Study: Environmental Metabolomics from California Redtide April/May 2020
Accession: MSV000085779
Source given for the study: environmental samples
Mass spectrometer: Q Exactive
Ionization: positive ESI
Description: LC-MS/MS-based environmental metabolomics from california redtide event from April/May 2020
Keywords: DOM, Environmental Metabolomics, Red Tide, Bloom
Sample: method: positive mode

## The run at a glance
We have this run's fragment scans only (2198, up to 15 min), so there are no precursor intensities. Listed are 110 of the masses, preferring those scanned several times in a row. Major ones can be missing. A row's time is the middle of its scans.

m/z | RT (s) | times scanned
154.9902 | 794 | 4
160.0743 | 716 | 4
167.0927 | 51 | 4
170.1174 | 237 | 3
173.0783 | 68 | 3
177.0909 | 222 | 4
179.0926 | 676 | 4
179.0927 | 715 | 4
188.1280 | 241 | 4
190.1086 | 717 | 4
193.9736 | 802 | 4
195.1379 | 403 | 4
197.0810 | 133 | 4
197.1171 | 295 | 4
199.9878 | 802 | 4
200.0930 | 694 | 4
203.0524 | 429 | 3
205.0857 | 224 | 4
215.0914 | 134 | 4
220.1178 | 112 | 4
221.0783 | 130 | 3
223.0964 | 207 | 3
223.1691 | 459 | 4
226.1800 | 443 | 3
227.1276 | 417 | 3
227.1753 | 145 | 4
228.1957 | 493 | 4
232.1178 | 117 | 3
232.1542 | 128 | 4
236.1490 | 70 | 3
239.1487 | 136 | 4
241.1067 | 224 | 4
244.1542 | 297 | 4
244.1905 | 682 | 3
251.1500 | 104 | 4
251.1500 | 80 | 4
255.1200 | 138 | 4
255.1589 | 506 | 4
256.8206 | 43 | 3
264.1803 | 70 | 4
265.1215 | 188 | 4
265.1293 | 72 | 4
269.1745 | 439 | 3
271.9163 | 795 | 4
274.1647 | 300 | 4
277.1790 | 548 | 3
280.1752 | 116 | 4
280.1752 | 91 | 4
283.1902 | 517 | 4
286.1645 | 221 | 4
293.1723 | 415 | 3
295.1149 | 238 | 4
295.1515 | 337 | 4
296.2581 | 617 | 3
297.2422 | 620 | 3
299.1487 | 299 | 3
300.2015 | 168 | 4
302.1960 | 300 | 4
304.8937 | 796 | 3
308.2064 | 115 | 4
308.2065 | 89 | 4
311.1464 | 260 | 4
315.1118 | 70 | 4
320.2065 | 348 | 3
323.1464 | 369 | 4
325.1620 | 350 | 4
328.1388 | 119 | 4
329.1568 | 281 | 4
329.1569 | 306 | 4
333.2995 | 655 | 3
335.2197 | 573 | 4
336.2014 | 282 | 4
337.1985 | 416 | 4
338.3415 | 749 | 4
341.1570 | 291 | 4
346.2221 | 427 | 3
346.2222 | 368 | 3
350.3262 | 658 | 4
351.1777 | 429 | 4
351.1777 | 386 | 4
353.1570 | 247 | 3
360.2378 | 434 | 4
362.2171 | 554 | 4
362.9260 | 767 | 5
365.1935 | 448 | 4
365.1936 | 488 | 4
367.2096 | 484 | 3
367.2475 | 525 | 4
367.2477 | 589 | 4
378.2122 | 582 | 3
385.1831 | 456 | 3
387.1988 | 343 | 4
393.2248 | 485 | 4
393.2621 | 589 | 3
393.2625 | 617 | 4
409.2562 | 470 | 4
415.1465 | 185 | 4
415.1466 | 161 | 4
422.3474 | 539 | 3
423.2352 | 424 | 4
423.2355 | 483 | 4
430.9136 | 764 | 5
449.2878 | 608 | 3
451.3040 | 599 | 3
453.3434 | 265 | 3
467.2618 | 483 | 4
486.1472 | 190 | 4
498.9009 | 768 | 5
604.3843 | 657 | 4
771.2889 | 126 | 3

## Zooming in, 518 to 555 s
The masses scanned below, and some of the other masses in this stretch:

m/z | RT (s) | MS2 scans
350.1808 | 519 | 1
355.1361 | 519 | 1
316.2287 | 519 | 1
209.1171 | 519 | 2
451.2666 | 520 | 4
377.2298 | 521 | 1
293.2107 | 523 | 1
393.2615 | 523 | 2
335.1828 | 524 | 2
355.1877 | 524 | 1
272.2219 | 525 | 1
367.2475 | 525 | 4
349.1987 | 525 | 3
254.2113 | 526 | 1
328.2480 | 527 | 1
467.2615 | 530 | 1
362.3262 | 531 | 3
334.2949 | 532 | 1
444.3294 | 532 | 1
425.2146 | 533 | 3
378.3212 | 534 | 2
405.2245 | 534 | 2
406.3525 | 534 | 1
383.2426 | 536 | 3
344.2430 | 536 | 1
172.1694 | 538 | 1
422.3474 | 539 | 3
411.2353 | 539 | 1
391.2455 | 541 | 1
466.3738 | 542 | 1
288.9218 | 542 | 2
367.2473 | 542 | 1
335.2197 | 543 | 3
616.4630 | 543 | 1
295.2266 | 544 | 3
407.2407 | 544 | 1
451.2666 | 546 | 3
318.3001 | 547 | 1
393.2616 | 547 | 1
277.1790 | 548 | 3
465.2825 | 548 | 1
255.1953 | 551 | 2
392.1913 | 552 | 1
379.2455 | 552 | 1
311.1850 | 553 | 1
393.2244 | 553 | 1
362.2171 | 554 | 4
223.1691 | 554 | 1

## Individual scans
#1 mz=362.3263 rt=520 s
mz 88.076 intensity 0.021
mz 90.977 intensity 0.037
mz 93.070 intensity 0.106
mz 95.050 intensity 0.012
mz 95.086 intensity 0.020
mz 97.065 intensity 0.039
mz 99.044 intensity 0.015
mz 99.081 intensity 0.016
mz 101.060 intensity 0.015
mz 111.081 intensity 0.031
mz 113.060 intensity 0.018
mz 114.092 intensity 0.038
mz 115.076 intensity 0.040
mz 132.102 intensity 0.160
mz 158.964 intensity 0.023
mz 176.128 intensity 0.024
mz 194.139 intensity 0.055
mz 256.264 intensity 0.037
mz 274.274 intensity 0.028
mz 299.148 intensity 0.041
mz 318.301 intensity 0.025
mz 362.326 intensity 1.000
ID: Fragments: 194.139 C8H20NO4+, 132.102 C6H14NO2+, 115.076 C6H11O2+, 93.070 C7H9+. Likely formula C20H43NO4 ([M+H]+, ion C20H44NO4+).

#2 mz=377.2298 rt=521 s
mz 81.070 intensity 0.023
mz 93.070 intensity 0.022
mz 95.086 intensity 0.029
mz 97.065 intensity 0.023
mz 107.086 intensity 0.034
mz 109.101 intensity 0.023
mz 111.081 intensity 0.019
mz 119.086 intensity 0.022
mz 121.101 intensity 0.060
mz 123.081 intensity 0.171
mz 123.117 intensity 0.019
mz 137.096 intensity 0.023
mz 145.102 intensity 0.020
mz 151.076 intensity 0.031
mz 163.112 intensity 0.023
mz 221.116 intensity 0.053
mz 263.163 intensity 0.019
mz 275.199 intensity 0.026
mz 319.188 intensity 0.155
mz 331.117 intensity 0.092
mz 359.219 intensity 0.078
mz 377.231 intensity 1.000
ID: Fragments: 319.188 C17H28NaO4+, 221.116 C11H18NaO3+, 107.086 C8H11+. Ion formula probably C20H34NaO5+.

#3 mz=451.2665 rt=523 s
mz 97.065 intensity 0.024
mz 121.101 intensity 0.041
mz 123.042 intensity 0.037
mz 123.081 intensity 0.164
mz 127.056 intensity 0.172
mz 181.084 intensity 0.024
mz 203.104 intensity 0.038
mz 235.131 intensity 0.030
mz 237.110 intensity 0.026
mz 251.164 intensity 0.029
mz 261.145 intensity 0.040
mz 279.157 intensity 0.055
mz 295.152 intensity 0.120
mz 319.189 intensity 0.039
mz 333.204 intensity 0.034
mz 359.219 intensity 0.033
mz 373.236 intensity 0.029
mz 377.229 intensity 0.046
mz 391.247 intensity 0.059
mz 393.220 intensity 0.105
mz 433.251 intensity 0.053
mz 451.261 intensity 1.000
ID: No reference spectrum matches. Formula: undetermined. Neutral losses: C2H4O2 to 391.247. Fragments with one fitting formula: 97.065 C6H9O+.

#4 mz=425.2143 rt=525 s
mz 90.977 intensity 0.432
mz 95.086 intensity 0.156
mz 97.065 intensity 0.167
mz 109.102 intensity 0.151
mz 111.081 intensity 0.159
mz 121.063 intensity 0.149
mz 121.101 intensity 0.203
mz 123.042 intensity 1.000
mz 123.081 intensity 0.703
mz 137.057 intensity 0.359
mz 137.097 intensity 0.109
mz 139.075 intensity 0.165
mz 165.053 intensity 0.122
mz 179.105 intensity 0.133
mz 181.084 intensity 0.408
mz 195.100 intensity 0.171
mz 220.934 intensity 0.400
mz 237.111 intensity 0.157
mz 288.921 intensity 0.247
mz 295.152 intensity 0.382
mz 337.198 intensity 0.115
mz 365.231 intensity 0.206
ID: Ion formula probably C20H34NaO8+.

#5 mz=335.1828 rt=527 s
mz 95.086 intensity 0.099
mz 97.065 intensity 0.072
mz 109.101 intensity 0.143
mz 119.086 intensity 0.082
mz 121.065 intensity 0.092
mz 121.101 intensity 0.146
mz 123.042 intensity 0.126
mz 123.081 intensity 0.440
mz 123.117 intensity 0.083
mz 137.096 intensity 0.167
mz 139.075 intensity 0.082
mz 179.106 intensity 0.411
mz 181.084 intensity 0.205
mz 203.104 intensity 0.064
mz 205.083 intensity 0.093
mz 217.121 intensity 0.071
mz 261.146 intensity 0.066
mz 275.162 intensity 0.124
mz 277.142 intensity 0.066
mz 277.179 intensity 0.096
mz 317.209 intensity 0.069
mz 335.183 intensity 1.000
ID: Fragment formulas: 181.084 C8H14NaO3+, 179.106 C11H15O2+, 109.101 C8H13+. Likely formula C17H28O5 ([M+Na]+, ion C17H28NaO5+).

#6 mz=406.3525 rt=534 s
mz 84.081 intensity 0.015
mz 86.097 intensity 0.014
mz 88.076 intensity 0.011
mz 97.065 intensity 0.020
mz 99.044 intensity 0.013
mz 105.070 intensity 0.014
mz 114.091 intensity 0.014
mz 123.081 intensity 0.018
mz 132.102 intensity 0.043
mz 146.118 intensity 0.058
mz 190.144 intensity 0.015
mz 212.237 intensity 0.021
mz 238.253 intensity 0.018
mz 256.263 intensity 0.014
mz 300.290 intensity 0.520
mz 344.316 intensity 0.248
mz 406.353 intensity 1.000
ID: Fragments: 344.316 C20H42NO3+, 300.290 C18H38NO2+, 146.118 C7H16NO2+, 132.102 C6H14NO2+. Tentatively CCCCCCCCCCCCN(CCOCCO)CCOCCOCCO or a related isomer (C22H47NO5, [M+H]+).

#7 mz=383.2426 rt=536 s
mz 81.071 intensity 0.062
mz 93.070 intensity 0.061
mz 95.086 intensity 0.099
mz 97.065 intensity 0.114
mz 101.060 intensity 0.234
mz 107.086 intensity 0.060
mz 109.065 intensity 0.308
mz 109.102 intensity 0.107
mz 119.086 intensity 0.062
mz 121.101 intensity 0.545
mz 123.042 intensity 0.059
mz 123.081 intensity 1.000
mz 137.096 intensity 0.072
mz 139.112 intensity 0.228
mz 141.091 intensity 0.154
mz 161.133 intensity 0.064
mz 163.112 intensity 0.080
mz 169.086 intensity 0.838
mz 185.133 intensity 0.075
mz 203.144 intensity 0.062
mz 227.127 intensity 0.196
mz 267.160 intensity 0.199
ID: Assigned ions: 169.086 C9H13O3+, 139.112 C9H15O+, 109.065 C7H9O+, 101.060 C5H9O2+. Likely formula C21H34O6 ([M+H]+, ion C21H35O6+).

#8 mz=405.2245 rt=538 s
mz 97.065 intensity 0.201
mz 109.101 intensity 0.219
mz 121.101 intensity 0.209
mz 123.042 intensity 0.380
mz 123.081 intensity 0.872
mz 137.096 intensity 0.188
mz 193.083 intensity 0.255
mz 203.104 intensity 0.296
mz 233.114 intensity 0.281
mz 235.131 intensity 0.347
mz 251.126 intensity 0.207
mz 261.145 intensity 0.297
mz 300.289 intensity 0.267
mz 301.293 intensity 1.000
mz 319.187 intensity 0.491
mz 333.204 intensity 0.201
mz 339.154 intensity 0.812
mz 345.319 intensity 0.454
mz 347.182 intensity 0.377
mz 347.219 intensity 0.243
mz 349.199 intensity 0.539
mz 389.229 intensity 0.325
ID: Comes out with scan 7, and the two masses fit one molecule, C21H34O6, as [M+H]+ there and [M+Na]+ here. That would make the ion C21H34NaO6+.

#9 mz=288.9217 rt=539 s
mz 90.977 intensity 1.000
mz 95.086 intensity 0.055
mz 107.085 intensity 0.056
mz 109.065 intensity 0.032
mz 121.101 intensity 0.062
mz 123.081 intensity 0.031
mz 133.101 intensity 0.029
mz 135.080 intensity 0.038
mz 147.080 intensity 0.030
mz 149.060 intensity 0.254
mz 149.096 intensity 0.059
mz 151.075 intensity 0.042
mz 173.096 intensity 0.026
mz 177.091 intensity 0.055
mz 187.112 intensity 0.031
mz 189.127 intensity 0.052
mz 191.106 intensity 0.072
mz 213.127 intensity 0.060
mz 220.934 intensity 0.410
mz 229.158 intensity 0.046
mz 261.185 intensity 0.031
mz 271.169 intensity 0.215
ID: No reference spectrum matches. Formula: undetermined.

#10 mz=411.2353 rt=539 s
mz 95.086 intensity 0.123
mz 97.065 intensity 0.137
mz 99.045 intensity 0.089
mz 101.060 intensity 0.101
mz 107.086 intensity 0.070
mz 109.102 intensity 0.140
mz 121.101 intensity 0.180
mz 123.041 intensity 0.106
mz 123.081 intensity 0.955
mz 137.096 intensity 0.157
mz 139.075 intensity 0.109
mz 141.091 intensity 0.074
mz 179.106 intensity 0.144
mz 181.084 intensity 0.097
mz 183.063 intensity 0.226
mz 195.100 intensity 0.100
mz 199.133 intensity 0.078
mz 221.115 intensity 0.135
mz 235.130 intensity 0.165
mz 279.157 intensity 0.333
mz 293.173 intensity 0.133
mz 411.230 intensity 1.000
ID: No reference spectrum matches. Formula candidates: C20H36NaO7+ 0.23. Fragments with one fitting formula: 109.102 C8H13+, 101.060 C5H9O2+, 99.045 C5H7O2+, 97.065 C6H9O+, 95.086 C7H11+.

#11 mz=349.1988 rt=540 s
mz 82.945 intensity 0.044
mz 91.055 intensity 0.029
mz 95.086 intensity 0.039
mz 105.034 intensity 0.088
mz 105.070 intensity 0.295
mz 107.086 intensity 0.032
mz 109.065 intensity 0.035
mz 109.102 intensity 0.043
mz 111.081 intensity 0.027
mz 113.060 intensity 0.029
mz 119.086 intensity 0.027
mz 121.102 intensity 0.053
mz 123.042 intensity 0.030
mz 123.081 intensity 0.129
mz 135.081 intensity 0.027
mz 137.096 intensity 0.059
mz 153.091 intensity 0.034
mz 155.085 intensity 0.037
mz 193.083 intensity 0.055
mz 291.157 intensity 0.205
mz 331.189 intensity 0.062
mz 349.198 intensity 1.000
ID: Likely formula C18H30O5 ([M+Na]+, ion C18H30NaO5+). This ion alone may not settle the call.

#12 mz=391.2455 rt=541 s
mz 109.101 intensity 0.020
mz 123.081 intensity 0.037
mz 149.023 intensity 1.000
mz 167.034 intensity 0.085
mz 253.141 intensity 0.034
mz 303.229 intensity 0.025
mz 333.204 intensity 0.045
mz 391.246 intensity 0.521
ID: Peaks explained: 333.204 C18H30NaO4+, 167.034 C8H7O4+, 149.023 C8H5O3+. Ion formula probably C21H36NaO5+.

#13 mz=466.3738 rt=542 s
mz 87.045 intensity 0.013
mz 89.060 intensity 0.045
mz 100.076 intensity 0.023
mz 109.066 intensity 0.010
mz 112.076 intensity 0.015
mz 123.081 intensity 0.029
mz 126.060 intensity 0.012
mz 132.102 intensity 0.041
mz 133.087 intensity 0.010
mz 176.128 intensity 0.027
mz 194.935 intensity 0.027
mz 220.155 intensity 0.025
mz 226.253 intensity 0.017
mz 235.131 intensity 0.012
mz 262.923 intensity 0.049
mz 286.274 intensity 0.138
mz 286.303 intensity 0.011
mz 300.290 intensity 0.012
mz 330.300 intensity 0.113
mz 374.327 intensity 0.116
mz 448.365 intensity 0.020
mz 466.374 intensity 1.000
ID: Likely formula C24H52NO7 ([M]+, ion C24H52NO7+).

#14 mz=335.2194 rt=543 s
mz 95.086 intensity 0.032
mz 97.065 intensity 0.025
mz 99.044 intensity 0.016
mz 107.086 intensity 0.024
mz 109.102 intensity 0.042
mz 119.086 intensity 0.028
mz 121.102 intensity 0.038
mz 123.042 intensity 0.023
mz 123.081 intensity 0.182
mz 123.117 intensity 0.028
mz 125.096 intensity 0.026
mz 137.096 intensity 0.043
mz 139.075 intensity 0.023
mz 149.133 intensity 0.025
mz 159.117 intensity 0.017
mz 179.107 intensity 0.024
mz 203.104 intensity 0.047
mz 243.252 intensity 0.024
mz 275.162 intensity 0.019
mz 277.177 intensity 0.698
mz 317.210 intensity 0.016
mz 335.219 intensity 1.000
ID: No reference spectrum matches. Formula candidates: C18H32NaO4+ 0.40. Fragments with one fitting formula: 109.102 C8H13+.

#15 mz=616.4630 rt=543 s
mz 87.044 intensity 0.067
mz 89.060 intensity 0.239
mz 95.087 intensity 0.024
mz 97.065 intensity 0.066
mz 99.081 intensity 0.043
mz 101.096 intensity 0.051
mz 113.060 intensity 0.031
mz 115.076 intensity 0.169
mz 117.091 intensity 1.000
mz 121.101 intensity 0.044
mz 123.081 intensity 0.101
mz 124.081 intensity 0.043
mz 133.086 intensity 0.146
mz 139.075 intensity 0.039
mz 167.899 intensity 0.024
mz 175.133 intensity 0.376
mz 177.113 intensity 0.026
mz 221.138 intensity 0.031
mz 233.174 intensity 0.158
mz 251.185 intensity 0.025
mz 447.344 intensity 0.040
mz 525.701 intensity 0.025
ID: [M+NH4]+ of C30H62O11: PPG (10), CC(O)COC(C)COC(C)COC(C)COC(C)COC(C)COC(C)COC(C)COC(C)COC(C)CO, or an isomer much like it. Class: Organooxygen compounds.
Candidates for C30H62O11 [M+NH4]+, with the chance of each:
PPG (10), CC(O)COC(C)COC(C)COC(C)COC(C)COC(C)COC(C)COC(C)COC(C)COC(C)CO (46%)
CC(O)COC(C)COC(C)COC(C)COC(C)COCC(C)OCC(C)OCC(C)OCC(C)OCC(C)O (10%)
other (44%)

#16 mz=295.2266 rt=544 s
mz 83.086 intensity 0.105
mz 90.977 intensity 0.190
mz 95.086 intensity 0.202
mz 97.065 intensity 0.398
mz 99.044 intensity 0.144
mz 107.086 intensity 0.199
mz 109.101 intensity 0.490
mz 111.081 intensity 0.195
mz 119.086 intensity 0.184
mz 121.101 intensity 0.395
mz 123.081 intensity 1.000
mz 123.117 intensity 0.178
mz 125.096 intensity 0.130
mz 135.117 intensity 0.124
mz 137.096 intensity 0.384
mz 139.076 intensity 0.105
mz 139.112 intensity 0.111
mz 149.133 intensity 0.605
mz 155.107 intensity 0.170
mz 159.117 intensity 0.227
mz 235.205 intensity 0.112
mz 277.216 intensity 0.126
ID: Fragment formulas: 149.133 C11H17+, 109.101 C8H13+. Composition C18H31O3+; not identified further.

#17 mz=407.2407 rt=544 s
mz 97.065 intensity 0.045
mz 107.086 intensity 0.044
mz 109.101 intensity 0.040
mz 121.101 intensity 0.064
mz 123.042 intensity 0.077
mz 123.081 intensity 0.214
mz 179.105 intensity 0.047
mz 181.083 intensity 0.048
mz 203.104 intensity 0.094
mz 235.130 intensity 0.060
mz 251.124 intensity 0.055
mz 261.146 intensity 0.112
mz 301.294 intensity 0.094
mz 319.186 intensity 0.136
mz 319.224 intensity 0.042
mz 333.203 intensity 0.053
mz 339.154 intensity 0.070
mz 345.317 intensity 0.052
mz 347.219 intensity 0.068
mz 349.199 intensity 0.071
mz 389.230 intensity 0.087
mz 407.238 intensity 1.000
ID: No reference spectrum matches. Formula: undetermined. Neutral losses: H2O to 389.230. Fragments with one fitting formula: 109.101 C8H13+, 107.086 C8H11+, 97.065 C6H9O+.

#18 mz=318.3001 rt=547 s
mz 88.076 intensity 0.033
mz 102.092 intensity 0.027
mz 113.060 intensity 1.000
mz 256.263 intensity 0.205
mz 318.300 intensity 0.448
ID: Peaks explained: 256.263 C16H34NO+, 113.060 C6H9O2+. Composition C18H40NO3+; not identified further.

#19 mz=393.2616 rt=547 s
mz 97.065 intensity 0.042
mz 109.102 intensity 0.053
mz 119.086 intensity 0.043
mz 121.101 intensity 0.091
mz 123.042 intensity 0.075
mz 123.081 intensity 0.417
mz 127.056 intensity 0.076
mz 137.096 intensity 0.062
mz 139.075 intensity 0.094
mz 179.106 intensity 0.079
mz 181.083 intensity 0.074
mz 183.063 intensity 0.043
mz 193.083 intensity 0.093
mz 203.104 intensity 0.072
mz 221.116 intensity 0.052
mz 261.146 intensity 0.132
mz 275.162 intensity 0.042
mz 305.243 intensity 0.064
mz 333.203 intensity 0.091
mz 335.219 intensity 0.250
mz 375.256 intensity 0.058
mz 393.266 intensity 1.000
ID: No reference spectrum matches. Formula: undetermined. Fragments with one fitting formula: 119.086 C9H11+, 109.102 C8H13+, 97.065 C6H9O+.

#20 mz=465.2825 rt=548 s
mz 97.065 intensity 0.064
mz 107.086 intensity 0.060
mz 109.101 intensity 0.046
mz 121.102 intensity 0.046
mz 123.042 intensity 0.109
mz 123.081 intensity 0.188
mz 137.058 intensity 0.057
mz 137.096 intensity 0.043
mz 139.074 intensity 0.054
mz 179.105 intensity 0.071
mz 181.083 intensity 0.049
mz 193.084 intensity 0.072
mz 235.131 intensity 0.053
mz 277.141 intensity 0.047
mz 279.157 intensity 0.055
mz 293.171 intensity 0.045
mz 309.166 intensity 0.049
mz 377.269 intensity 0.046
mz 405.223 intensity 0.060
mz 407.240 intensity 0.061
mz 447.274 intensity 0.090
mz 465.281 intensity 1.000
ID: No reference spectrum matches. Formula: undetermined. Neutral losses: H2O to 447.274. Fragments with one fitting formula: 109.101 C8H13+, 107.086 C8H11+, 97.065 C6H9O+.

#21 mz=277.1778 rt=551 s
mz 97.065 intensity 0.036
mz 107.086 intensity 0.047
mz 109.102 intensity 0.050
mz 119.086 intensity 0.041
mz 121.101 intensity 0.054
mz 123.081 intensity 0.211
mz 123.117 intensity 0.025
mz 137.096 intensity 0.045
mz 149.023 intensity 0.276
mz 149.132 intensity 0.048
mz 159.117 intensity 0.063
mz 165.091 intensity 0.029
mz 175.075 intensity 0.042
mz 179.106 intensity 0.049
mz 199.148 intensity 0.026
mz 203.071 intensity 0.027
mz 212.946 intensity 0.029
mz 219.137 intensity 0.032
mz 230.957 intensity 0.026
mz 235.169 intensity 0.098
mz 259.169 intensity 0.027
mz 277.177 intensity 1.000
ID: Peaks explained: 235.169 C15H23O2+, 179.106 C11H15O2+, 159.117 C12H15+, 149.132 C11H17+, 109.102 C8H13+, 107.086 C8H11+. Ion formula probably C15H26NaO3+.

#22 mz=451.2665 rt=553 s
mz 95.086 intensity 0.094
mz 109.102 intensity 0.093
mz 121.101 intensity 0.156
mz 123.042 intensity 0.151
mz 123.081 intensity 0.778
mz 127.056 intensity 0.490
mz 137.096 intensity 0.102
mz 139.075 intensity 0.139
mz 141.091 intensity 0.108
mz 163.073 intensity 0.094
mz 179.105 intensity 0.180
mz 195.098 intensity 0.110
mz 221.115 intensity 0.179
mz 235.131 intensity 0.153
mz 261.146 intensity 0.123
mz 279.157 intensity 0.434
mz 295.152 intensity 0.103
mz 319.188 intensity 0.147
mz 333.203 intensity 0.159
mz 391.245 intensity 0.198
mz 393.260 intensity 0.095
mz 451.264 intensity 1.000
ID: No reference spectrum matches. Formula: undetermined. Neutral losses: C2H4O2 to 391.245. Fragments with one fitting formula: 141.091 C8H13O2+, 109.102 C8H13+, 95.086 C7H11+.

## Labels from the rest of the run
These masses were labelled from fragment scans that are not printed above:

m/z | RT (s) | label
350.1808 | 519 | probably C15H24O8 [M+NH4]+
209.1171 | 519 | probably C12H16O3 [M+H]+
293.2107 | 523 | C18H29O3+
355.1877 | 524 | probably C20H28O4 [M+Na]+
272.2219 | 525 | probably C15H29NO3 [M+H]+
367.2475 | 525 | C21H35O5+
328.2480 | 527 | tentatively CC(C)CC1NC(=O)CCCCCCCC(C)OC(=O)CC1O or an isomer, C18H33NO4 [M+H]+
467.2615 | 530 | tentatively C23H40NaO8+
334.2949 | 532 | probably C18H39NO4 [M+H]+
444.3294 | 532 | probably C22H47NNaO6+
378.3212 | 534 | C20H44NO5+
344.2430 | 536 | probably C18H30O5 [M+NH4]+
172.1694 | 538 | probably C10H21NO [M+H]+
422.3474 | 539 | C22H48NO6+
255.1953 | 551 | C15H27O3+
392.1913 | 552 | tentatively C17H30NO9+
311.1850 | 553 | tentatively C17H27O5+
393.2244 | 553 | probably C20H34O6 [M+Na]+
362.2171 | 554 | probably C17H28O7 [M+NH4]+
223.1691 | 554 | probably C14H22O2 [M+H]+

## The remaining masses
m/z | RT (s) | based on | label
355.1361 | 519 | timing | probably [M+Na]+ of the molecule that gives 350.1808 (C15H24O8)
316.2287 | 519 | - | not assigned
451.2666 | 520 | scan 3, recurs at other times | not assigned (perhaps background, or a peak's tail)
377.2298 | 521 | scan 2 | tentatively C20H34NaO5+
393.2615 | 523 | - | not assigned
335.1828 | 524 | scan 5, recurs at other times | probably C17H28O5 [M+Na]+ (perhaps background, or a peak's tail)
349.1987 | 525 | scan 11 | probably C18H30O5 [M+Na]+
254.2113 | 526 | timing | probably [M+H-H2O]+ of the molecule that gives 272.2219 (C15H29NO3)
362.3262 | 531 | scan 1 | probably C20H43NO4 [M+H]+
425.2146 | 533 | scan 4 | tentatively C20H34NaO8+
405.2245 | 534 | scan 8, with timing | probably [M+Na]+ of the molecule that gives 383.2426 (C21H34O6)
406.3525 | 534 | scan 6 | tentatively CCCCCCCCCCCCN(CCOCCO)CCOCCOCCO or an isomer, C22H47NO5 [M+H]+, usually a lab contaminant
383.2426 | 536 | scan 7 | probably C21H34O6 [M+H]+
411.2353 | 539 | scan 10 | not assigned
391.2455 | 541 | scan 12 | tentatively C21H36NaO5+
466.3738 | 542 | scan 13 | probably C24H52NO7 [M]+
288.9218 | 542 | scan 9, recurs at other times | not assigned (perhaps background, or a peak's tail)
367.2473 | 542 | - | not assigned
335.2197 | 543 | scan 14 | not assigned
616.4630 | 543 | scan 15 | PPG (10) or an isomer, C30H62O11 [M+NH4]+, usually a lab contaminant
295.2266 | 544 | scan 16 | C18H31O3+
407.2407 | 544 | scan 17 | not assigned
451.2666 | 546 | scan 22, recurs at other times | not assigned (perhaps background, or a peak's tail)
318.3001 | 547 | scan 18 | C18H40NO3+
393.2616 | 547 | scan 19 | not assigned
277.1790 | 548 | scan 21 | tentatively C15H26NaO3+
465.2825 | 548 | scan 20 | not assigned
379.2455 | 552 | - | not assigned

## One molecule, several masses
- At 519 s, 2 masses probably come from one molecule, C15H24O8: 350.1808 [M+NH4]+ and 355.1361 [M+Na]+.
- At 525 s, 2 masses probably come from one molecule, C15H29NO3: 272.2219 [M+H]+ and 254.2113 [M+H-H2O]+.
- At 536 s, 2 masses probably come from one molecule, C21H34O6: 383.2426 [M+H]+ and 405.2245 [M+Na]+.